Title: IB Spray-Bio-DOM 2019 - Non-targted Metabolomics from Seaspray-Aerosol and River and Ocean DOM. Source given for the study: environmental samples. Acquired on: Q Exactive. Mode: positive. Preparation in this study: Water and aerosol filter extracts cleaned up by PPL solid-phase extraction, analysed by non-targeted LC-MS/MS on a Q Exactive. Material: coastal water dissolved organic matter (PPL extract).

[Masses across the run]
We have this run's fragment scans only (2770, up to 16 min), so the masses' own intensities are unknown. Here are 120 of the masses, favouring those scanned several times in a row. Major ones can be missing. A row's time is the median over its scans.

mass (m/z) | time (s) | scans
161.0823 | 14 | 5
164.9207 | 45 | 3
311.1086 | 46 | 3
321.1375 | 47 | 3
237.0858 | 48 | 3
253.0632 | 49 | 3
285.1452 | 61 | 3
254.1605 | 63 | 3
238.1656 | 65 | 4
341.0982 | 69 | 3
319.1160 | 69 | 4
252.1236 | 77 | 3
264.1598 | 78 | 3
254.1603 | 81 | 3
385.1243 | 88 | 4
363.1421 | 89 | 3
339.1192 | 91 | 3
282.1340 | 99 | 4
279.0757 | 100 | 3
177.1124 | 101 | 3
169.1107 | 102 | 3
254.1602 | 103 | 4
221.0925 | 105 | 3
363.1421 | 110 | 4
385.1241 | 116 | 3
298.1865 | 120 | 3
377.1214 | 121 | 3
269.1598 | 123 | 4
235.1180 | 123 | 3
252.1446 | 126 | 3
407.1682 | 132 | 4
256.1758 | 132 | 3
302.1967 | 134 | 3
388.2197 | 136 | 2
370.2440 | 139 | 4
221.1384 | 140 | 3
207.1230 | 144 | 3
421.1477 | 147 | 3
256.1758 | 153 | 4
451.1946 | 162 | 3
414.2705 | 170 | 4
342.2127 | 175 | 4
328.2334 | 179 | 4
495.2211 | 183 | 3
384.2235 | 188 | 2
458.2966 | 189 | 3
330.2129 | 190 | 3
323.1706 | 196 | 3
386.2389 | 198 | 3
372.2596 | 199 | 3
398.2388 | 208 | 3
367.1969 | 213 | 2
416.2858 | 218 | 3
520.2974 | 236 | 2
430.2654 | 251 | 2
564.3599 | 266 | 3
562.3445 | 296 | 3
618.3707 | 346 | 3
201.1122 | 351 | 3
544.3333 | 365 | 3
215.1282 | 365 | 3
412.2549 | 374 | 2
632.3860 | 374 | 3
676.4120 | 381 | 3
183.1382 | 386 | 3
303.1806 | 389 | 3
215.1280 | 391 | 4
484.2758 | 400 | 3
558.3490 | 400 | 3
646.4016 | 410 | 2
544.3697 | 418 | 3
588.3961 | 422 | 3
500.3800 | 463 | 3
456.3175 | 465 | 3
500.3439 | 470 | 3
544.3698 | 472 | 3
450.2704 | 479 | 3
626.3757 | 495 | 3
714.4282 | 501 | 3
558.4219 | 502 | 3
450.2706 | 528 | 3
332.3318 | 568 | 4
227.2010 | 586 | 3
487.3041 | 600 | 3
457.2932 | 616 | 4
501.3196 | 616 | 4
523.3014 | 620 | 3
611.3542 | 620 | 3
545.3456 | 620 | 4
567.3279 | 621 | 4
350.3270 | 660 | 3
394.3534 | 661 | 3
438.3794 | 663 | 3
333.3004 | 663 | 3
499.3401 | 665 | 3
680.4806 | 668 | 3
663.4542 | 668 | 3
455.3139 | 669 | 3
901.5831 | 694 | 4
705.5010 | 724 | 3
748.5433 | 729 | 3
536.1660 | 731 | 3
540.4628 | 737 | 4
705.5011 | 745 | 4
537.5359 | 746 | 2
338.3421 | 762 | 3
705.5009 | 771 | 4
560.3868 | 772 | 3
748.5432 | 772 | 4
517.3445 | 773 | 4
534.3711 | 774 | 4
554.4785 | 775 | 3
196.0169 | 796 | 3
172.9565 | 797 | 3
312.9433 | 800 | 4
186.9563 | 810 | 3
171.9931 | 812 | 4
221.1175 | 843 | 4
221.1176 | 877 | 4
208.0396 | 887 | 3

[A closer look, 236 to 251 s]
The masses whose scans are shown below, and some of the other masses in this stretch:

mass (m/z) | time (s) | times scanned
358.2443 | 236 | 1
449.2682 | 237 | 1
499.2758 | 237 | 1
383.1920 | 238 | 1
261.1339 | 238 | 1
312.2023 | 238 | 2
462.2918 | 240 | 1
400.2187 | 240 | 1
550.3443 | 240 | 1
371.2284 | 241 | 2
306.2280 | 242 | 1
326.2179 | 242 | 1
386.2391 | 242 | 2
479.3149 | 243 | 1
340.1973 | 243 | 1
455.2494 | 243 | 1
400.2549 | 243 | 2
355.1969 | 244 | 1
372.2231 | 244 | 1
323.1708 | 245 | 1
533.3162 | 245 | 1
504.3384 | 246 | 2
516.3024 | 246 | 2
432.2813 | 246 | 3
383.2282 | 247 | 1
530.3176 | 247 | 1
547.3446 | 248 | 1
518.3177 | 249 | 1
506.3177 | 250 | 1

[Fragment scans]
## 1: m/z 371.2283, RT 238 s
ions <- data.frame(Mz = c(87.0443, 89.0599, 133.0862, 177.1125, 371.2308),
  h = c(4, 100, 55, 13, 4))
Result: Ion formula C16H35O9+; adduct and structure open. Class: Organooxygen compounds.
Annotated peaks: m/z 87.0443 C4H7O2+; m/z 89.0599 C4H9O2+; m/z 371.2308 C16H35O9+ (precursor)

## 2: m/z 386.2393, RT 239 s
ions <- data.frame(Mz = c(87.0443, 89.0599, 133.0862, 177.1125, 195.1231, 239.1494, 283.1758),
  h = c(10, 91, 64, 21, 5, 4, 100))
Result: Ion C16H36NO9+, likely [M+NH4]+ of C16H32O9; structure open.
Annotated peaks: m/z 87.0443 C4H7O2+; m/z 89.0599 C4H9O2+; m/z 195.1231 C8H19O5+; m/z 239.1494 C10H23O6+; m/z 283.1758 C12H27O7+
Chance of each structure for C16H32O9 [M+NH4]+: COC(=O)CCOCCOCCOCCOCCOCCOCCO, p=0.14; other, p=0.86

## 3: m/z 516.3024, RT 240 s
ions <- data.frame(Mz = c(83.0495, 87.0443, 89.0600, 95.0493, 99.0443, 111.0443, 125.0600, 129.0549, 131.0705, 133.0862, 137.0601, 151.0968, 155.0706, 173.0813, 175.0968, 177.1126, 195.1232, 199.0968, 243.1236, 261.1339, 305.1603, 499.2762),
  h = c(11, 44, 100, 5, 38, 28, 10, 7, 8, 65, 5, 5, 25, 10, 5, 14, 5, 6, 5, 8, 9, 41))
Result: Best ion formula, uncertain: C22H46NO12+.
Annotated peaks: m/z 83.0495 C5H7O+; m/z 87.0443 C4H7O2+; m/z 89.0600 C4H9O2+; m/z 95.0493 C6H7O+; m/z 99.0443 C5H7O2+; m/z 111.0443 C6H7O2+; m/z 125.0600 C7H9O2+; m/z 129.0549 C6H9O3+; m/z 131.0705 C6H11O3+; m/z 137.0601 C8H9O2+; m/z 151.0968 C6H15O4+; m/z 155.0706 C8H11O3+; m/z 173.0813 C8H13O4+; m/z 175.0968 C8H15O4+; m/z 195.1232 C8H19O5+; m/z 199.0968 C10H15O4+; m/z 243.1236 C12H19O5+; m/z 261.1339 C12H21O6+; m/z 499.2762 C22H43O12+ (NH3 lost)
Chance of each structure for C22H42O12 [M+NH4]+: OCCOCCOCCOCCOC1COC2C(OCCOCCOCCOCCO)COC12, p=0.28; O=C(CCCCC(=O)OCCOCCOCCOCCO)OCCOCCOCCOCCO, p=0.06; OCCOCCOCCOCCOCCOC1COC2C(OCCOCCOCCO)COC12 (in silico), p=0.03; other, p=0.63

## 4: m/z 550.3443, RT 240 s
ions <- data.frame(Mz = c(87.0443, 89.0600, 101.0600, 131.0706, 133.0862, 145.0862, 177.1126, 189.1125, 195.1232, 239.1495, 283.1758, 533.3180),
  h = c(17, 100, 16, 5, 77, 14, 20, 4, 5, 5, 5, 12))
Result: [M+NH4]+ of C23H48O13; a weak lead is OCCOCCOCCOCC(COCCOCCO)(COCCOCCO)COCCOCCO or something close to it.
Annotated peaks: m/z 87.0443 C4H7O2+; m/z 89.0600 C4H9O2+; m/z 101.0600 C5H9O2+; m/z 131.0706 C6H11O3+; m/z 145.0862 C7H13O3+; m/z 189.1125 C9H17O4+; m/z 195.1232 C8H19O5+; m/z 239.1495 C10H23O6+; m/z 283.1758 C12H27O7+; m/z 533.3180 C23H49O13+ (NH3 lost)

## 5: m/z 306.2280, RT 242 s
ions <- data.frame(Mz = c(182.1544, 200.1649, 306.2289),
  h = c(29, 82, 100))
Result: Ion C15H32NO5+, likely [M+H]+ of C15H31NO5; structure open.
Annotated peaks: m/z 200.1649 C11H22NO2+; m/z 306.2289 C15H32NO5+ (precursor)
Chance of each structure for C15H31NO5 [M+H]+: 9-hydroxy-N-[2-[2-(2-hydroxyethoxy)ethoxy]ethyl]nonanamide, O=C(CCCCCCCCO)NCCOCCOCCO, p=0.10; other, p=0.90

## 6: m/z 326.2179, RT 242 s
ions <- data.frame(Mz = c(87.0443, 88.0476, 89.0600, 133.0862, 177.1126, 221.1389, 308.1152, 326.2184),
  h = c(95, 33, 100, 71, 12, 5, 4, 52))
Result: Ion C14H32NO7+, likely [M+NH4]+ of C14H28O7; structure open.
Annotated peaks: m/z 87.0443 C4H7O2+; m/z 89.0600 C4H9O2+; m/z 221.1389 C10H21O5+; m/z 326.2184 C14H32NO7+ (precursor)
Chance of each structure for C14H28O7 [M+NH4]+: CCOCCOCCOCCOCCOCCOC(C)=O, p=0.13; CCOC(COCCOCCOCCOC(C)=O)OCC (in silico), p=0.04; 21-Crown-7, C1COCCOCCOCCOCCOCCOCCO1, p=0.03; other, p=0.80

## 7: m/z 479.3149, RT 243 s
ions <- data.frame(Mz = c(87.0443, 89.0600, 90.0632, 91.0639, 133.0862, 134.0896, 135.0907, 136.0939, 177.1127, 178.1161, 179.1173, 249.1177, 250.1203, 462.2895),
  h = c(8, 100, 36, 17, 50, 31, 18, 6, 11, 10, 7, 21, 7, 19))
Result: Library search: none. No formula scored well. Neutral losses: NH3 to 462.2895. Fragments with one fitting formula: 89.0600 C4H9O2+, 87.0443 C4H7O2+.

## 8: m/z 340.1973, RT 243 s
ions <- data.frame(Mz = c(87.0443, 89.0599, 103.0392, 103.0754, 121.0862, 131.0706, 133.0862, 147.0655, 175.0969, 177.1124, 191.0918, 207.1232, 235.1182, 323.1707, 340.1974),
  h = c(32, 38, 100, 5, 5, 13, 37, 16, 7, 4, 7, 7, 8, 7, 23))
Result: Tentatively 1,4,7,10,13,16,19-heptaoxacyclohenicosan-2-one, O=C1COCCOCCOCCOCCOCCOCCO1 (C14H26O8, [M+NH4]+).
Annotated peaks: m/z 87.0443 C4H7O2+; m/z 89.0599 C4H9O2+; m/z 103.0392 C4H7O3+; m/z 103.0754 C5H11O2+; m/z 121.0862 C5H13O3+; m/z 131.0706 C6H11O3+; m/z 147.0655 C6H11O4+; m/z 175.0969 C8H15O4+; m/z 191.0918 C8H15O5+; m/z 207.1232 C9H19O5+; m/z 235.1182 C10H19O6+; m/z 323.1707 C14H27O8+ (NH3 lost); m/z 340.1974 C14H30NO8+ (precursor)
Chance of each structure for C14H26O8 [M+NH4]+: 1,4,7,10,13,16,19-heptaoxacyclohenicosan-2-one, O=C1COCCOCCOCCOCCOCCOCCO1, p=0.64; other, p=0.36

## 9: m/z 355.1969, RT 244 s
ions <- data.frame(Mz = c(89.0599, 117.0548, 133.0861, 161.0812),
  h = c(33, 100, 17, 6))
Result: Tentatively COC(=O)COCCOCCOCCOCCOCCOCCO (C15H30O9, [M+H]+).
Annotated peaks: m/z 89.0599 C4H9O2+; m/z 117.0548 C5H9O3+; m/z 161.0812 C7H13O4+
Chance of each structure for C15H30O9 [M+H]+: COC(=O)COCCOCCOCCOCCOCCOCCO, p=0.62; other, p=0.38

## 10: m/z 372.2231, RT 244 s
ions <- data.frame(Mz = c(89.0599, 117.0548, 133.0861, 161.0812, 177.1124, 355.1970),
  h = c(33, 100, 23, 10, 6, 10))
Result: Elutes with scan 9, and together they fit one molecule, C15H30O9, as [M+H]+ there and [M+NH4]+ here. Likely COC(=O)COCCOCCOCCOCCOCCOCCO (C15H30O9, [M+NH4]+). Class: Carboxylic acids and derivatives.
Annotated peaks: m/z 89.0599 C4H9O2+ (piece *CCOCCO); m/z 117.0548 C5H9O3+; m/z 161.0812 C7H13O4+; m/z 355.1970 C15H31O9+ (NH3 lost)
Chance of each structure for C15H30O9 [M+NH4]+: COC(=O)COCCOCCOCCOCCOCCOCCO, p=0.73; O=C(O)CCOCCOCCOCCOCCOCCOCCO, p=0.05; other, p=0.22

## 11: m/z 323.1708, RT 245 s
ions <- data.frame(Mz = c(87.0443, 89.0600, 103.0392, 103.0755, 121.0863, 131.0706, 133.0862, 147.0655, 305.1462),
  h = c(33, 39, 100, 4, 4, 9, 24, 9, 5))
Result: Elutes with scan 8, and the two masses fit one molecule, C14H26O8, as [M+NH4]+ there and [M+H]+ here. That would make the ion C14H27O8+.
Annotated peaks: m/z 87.0443 C4H7O2+; m/z 89.0600 C4H9O2+; m/z 103.0392 C4H7O3+; m/z 103.0755 C5H11O2+; m/z 121.0863 C5H13O3+; m/z 131.0706 C6H11O3+; m/z 147.0655 C6H11O4+
Chance of each structure for C14H26O8 [M+H]+: 1,4,7,10,13,16,19-heptaoxacyclohenicosan-2-one, O=C1COCCOCCOCCOCCOCCOCCO1, p=0.43; other, p=0.57

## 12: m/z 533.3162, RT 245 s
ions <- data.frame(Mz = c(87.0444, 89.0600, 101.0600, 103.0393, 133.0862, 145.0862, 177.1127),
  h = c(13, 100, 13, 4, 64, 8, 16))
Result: Appears at about the same time as scan 4, and the two masses fit one molecule, C23H48O13, as [M+NH4]+ there and [M+H]+ here. [M+H]+ of C23H48O13; a weak lead is OCCOCCOCCOCC(COCCOCCO)(COCCOCCO)COCCOCCO or something close to it.
Annotated peaks: m/z 87.0444 C4H7O2+; m/z 89.0600 C4H9O2+; m/z 101.0600 C5H9O2+; m/z 103.0393 C4H7O3+; m/z 145.0862 C7H13O3+

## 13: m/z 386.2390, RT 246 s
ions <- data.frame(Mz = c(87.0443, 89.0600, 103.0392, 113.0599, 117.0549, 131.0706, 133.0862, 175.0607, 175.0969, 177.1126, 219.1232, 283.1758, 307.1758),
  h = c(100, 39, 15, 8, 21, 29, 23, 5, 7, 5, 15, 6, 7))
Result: Ion C16H36NO9+, likely [M+NH4]+ of C16H32O9; structure open.
Annotated peaks: m/z 87.0443 C4H7O2+; m/z 89.0600 C4H9O2+; m/z 103.0392 C4H7O3+; m/z 113.0599 C6H9O2+; m/z 117.0549 C5H9O3+; m/z 131.0706 C6H11O3+; m/z 175.0607 C7H11O5+; m/z 175.0969 C8H15O4+; m/z 283.1758 C12H27O7+; m/z 307.1758 C14H27O7+
Chance of each structure for C16H32O9 [M+NH4]+: COC(=O)CCOCCOCCOCCOCCOCCOCCO, p=0.13; other, p=0.87

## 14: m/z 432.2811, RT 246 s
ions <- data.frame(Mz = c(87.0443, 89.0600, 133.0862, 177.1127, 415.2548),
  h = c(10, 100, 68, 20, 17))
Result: Likely Nonaethylene glycol, OCCOCCOCCOCCOCCOCCOCCOCCOCCO (C18H38O10, [M+NH4]+). Class: Organooxygen compounds.
Annotated peaks: m/z 87.0443 C4H7O2+; m/z 89.0600 C4H9O2+ (piece *CCOCCO); m/z 415.2548 C18H39O10+ (NH3 lost)
Chance of each structure for C18H38O10 [M+NH4]+: Nonaethylene glycol, OCCOCCOCCOCCOCCOCCOCCOCCOCCO, p=0.72; other, p=0.28

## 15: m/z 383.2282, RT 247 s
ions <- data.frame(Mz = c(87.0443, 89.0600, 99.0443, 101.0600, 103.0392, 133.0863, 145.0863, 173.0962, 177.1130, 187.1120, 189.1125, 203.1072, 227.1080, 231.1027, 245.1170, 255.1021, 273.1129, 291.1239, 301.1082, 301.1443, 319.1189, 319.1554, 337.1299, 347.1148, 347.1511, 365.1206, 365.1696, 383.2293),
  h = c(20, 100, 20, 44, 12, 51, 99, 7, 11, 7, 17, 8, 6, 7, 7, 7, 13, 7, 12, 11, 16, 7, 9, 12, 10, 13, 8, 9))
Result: Ion C17H35O9+, likely [M+H]+ of C17H34O9; structure open.
Annotated peaks: m/z 87.0443 C4H7O2+; m/z 89.0600 C4H9O2+; m/z 99.0443 C5H7O2+; m/z 101.0600 C5H9O2+; m/z 103.0392 C4H7O3+; m/z 145.0863 C7H13O3+; m/z 173.0962 C12H13O+; m/z 187.1120 C13H15O+; m/z 189.1125 C9H17O4+; m/z 203.1072 C13H15O2+; m/z 383.2293 C17H35O9+ (precursor)
Chance of each structure for C17H34O9 [M+H]+: CCOC(=O)CCOCCOCCOCCOCCOCCOCCO, p=0.20; other, p=0.80

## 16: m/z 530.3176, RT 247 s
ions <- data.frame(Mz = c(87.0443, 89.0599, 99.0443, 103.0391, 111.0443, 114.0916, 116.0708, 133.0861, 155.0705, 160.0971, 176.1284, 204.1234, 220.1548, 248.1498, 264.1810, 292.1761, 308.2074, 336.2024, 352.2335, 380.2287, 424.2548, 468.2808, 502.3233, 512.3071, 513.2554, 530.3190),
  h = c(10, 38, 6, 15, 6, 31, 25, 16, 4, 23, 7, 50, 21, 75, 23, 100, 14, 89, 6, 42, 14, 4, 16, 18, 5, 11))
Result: Best ion formula, uncertain: C23H48NO12+.
Annotated peaks: m/z 87.0443 C4H7O2+; m/z 89.0599 C4H9O2+; m/z 99.0443 C5H7O2+; m/z 103.0391 C4H7O3+; m/z 111.0443 C6H7O2+; m/z 114.0916 C6H12NO+; m/z 116.0708 C5H10NO2+; m/z 155.0705 C8H11O3+; m/z 160.0971 C7H14NO3+; m/z 176.1284 C8H18NO3+; m/z 204.1234 C9H18NO4+; m/z 220.1548 C10H22NO4+; m/z 248.1498 C11H22NO5+; m/z 264.1810 C12H26NO5+; m/z 292.1761 C13H26NO6+; m/z 308.2074 C14H30NO6+; m/z 336.2024 C15H30NO7+; m/z 352.2335 C16H34NO7+; m/z 380.2287 C17H34NO8+; m/z 424.2548 C19H38NO9+; m/z 468.2808 C21H42NO10+ (C2H6O2 lost); m/z 502.3233 C22H48NO11+ (CO lost); m/z 512.3071 C23H46NO11+ (H2O lost); m/z 530.3190 C23H48NO12+ (precursor)

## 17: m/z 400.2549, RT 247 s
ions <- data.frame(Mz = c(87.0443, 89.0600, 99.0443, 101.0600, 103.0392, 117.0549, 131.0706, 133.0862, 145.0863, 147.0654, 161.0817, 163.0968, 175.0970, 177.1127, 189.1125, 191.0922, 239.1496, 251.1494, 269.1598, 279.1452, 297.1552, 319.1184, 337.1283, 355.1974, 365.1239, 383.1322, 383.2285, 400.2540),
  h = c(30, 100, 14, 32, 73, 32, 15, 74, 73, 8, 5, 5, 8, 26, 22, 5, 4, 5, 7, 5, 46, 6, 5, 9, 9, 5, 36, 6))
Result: Comes out with scan 15, and the two masses fit one molecule, C17H34O9, as [M+H]+ there and [M+NH4]+ here. [M+NH4]+ of C17H34O9; a weak lead is CCOC(=O)CCOCCOCCOCCOCCOCCOCCO or something close to it.
Annotated peaks: m/z 87.0443 C4H7O2+; m/z 89.0600 C4H9O2+; m/z 99.0443 C5H7O2+; m/z 101.0600 C5H9O2+; m/z 103.0392 C4H7O3+; m/z 117.0549 C5H9O3+; m/z 131.0706 C6H11O3+; m/z 145.0863 C7H13O3+; m/z 147.0654 C6H11O4+; m/z 161.0817 C7H13O4+; m/z 163.0968 C7H15O4+; m/z 175.0970 C8H15O4+; m/z 189.1125 C9H17O4+; m/z 191.0922 C8H15O5+; m/z 239.1496 C10H23O6+; m/z 251.1494 C11H23O6+; m/z 269.1598 C11H25O7+; m/z 297.1552 C12H25O8+; m/z 355.1974 C15H31O9+ (C2H7N lost); m/z 383.2285 C17H35O9+ (NH3 lost); m/z 400.2540 C17H38NO9+ (precursor)
Chance of each structure for C17H34O9 [M+NH4]+: CCOC(=O)CCOCCOCCOCCOCCOCCOCCO, p=0.23; other, p=0.77

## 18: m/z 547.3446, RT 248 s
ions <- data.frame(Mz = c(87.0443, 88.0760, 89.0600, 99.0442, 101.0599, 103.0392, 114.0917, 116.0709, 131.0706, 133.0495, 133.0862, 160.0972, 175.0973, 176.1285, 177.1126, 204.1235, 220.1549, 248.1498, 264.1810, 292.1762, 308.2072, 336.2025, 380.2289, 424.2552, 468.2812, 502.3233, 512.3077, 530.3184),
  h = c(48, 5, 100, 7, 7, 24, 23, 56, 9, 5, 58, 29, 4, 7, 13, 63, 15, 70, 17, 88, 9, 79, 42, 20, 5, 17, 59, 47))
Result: Ion C23H51N2O12+, likely [M+NH4]+ of C23H47NO12; structure open.
Annotated peaks: m/z 87.0443 C4H7O2+; m/z 88.0760 C4H10NO+; m/z 89.0600 C4H9O2+; m/z 99.0442 C5H7O2+; m/z 101.0599 C5H9O2+; m/z 103.0392 C4H7O3+; m/z 114.0917 C6H12NO+; m/z 116.0709 C5H10NO2+; m/z 131.0706 C6H11O3+; m/z 133.0495 C5H9O4+; m/z 160.0972 C7H14NO3+; m/z 175.0973 C8H15O4+; m/z 176.1285 C8H18NO3+; m/z 204.1235 C9H18NO4+; m/z 220.1549 C10H22NO4+; m/z 248.1498 C11H22NO5+; m/z 264.1810 C12H26NO5+; m/z 292.1762 C13H26NO6+; m/z 308.2072 C14H30NO6+; m/z 468.2812 C21H42NO10+; m/z 502.3233 C22H48NO11+ (CH3NO lost); m/z 512.3077 C23H46NO11+ (H2O + NH3 lost); m/z 530.3184 C23H48NO12+ (NH3 lost)

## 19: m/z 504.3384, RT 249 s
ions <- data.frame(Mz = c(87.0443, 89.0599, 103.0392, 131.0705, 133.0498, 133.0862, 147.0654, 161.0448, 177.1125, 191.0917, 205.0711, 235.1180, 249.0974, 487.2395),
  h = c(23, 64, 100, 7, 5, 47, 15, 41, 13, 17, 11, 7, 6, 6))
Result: Ion C22H50NO11+, likely [M+NH4]+ of C22H46O11; structure open. Class: Organooxygen compounds.
Annotated peaks: m/z 87.0443 C4H7O2+; m/z 89.0599 C4H9O2+; m/z 103.0392 C4H7O3+; m/z 131.0705 C6H11O3+; m/z 133.0498 C5H9O4+; m/z 147.0654 C6H11O4+; m/z 161.0448 C6H9O5+; m/z 191.0917 C8H15O5+; m/z 205.0711 C8H13O6+; m/z 235.1180 C10H19O6+; m/z 249.0974 C10H17O7+

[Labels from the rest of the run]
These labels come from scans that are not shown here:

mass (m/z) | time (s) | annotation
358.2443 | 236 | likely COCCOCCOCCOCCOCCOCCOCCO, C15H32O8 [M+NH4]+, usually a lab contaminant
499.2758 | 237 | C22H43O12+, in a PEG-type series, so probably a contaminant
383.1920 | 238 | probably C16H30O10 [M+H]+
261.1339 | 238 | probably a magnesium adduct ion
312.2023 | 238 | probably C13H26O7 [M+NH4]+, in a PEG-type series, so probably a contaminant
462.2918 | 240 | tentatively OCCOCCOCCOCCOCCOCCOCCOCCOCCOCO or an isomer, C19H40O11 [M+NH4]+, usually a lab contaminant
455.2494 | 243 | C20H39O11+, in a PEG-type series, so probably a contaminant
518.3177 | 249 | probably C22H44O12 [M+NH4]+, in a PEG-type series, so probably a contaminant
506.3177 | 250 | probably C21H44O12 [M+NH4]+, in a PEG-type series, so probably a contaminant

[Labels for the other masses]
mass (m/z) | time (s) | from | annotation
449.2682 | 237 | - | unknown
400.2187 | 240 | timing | probably [M+NH4]+ of the molecule that gives 383.1920 (C16H30O10)
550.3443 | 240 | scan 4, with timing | probably [M+NH4]+ of the molecule that gives 533.3162 (tentatively OCCOCCOCCOCC(COCCOCCO)(COCCOCCO)COCCOCCO or an isomer), usually a lab contaminant
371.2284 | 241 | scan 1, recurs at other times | C16H35O9+ (perhaps background, or a peak's tail)
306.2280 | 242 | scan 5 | probably C15H31NO5 [M+H]+, in a PEG-type series, so probably a contaminant
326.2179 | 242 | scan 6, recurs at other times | probably C14H28O7 [M+NH4]+ (perhaps background, or a peak's tail)
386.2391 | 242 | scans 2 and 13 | probably C16H32O9 [M+NH4]+, in a PEG-type series, so probably a contaminant
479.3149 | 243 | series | likely a PEG-type polymer or detergent, in a series with steps of C2H4O
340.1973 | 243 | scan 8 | tentatively 1,4,7,10,13,16,19-heptaoxacyclohenicosan-2-one, C14H26O8 [M+NH4]+, usually a lab contaminant
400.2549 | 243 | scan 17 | tentatively CCOC(=O)CCOCCOCCOCCOCCOCCOCCO or an isomer, C17H34O9 [M+NH4]+, usually a lab contaminant
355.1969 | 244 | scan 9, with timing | probably [M+H]+ of the molecule that gives 372.2231 (likely COC(=O)COCCOCCOCCOCCOCCOCCO), usually a lab contaminant
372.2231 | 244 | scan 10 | likely COC(=O)COCCOCCOCCOCCOCCOCCO, C15H30O9 [M+NH4]+, usually a lab contaminant
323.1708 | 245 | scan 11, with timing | probably [M+H]+ of the molecule that gives 340.1973 (C14H26O8), usually a lab contaminant
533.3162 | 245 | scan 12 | tentatively OCCOCCOCCOCC(COCCOCCO)(COCCOCCO)COCCOCCO or an isomer, C23H48O13 [M+H]+, usually a lab contaminant
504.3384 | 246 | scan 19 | probably C22H46O11 [M+NH4]+, in a PEG-type series, so probably a contaminant
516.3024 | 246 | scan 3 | tentatively C22H46NO12+, in a PEG-type series, so probably a contaminant
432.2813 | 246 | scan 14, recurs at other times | likely Nonaethylene glycol, C18H38O10 [M+NH4]+, usually a lab contaminant (perhaps background, or a peak's tail)
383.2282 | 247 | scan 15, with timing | probably [M+H]+ of the molecule that gives 400.2549 (tentatively CCOC(=O)CCOCCOCCOCCOCCOCCOCCO or an isomer), usually a lab contaminant
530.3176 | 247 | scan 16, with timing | probably [M+H]+ of the molecule that gives 547.3446 (C23H47NO12)
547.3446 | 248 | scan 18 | probably C23H47NO12 [M+NH4]+

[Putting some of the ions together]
- At 238 s, 2 masses probably come from one molecule, C16H30O10: 383.1920 [M+H]+ and 400.2187 [M+NH4]+.
- At 243 s, 2 masses probably come from one molecule, tentatively 1,4,7,10,13,16,19-heptaoxacyclohenicosan-2-one (C14H26O8), usually a lab contaminant: 340.1973 [M+NH4]+ and 323.1708 [M+H]+.
- At 243 s, 2 masses probably come from one molecule, tentatively CCOC(=O)CCOCCOCCOCCOCCOCCOCCO or an isomer (C17H34O9), usually a lab contaminant: 400.2549 [M+NH4]+ and 383.2282 [M+H]+.
- At 244 s, 2 masses probably come from one molecule, likely COC(=O)COCCOCCOCCOCCOCCOCCO (C15H30O9), usually a lab contaminant: 372.2231 [M+NH4]+ and 355.1969 [M+H]+.
- At 245 s, 2 masses probably come from one molecule, tentatively OCCOCCOCCOCC(COCCOCCO)(COCCOCCO)COCCOCCO or an isomer (C23H48O13), usually a lab contaminant: 533.3162 [M+H]+ and 550.3443 [M+NH4]+.
- At 248 s, 2 masses probably come from one molecule, C23H47NO12: 547.3446 [M+NH4]+ and 530.3176 [M+H]+.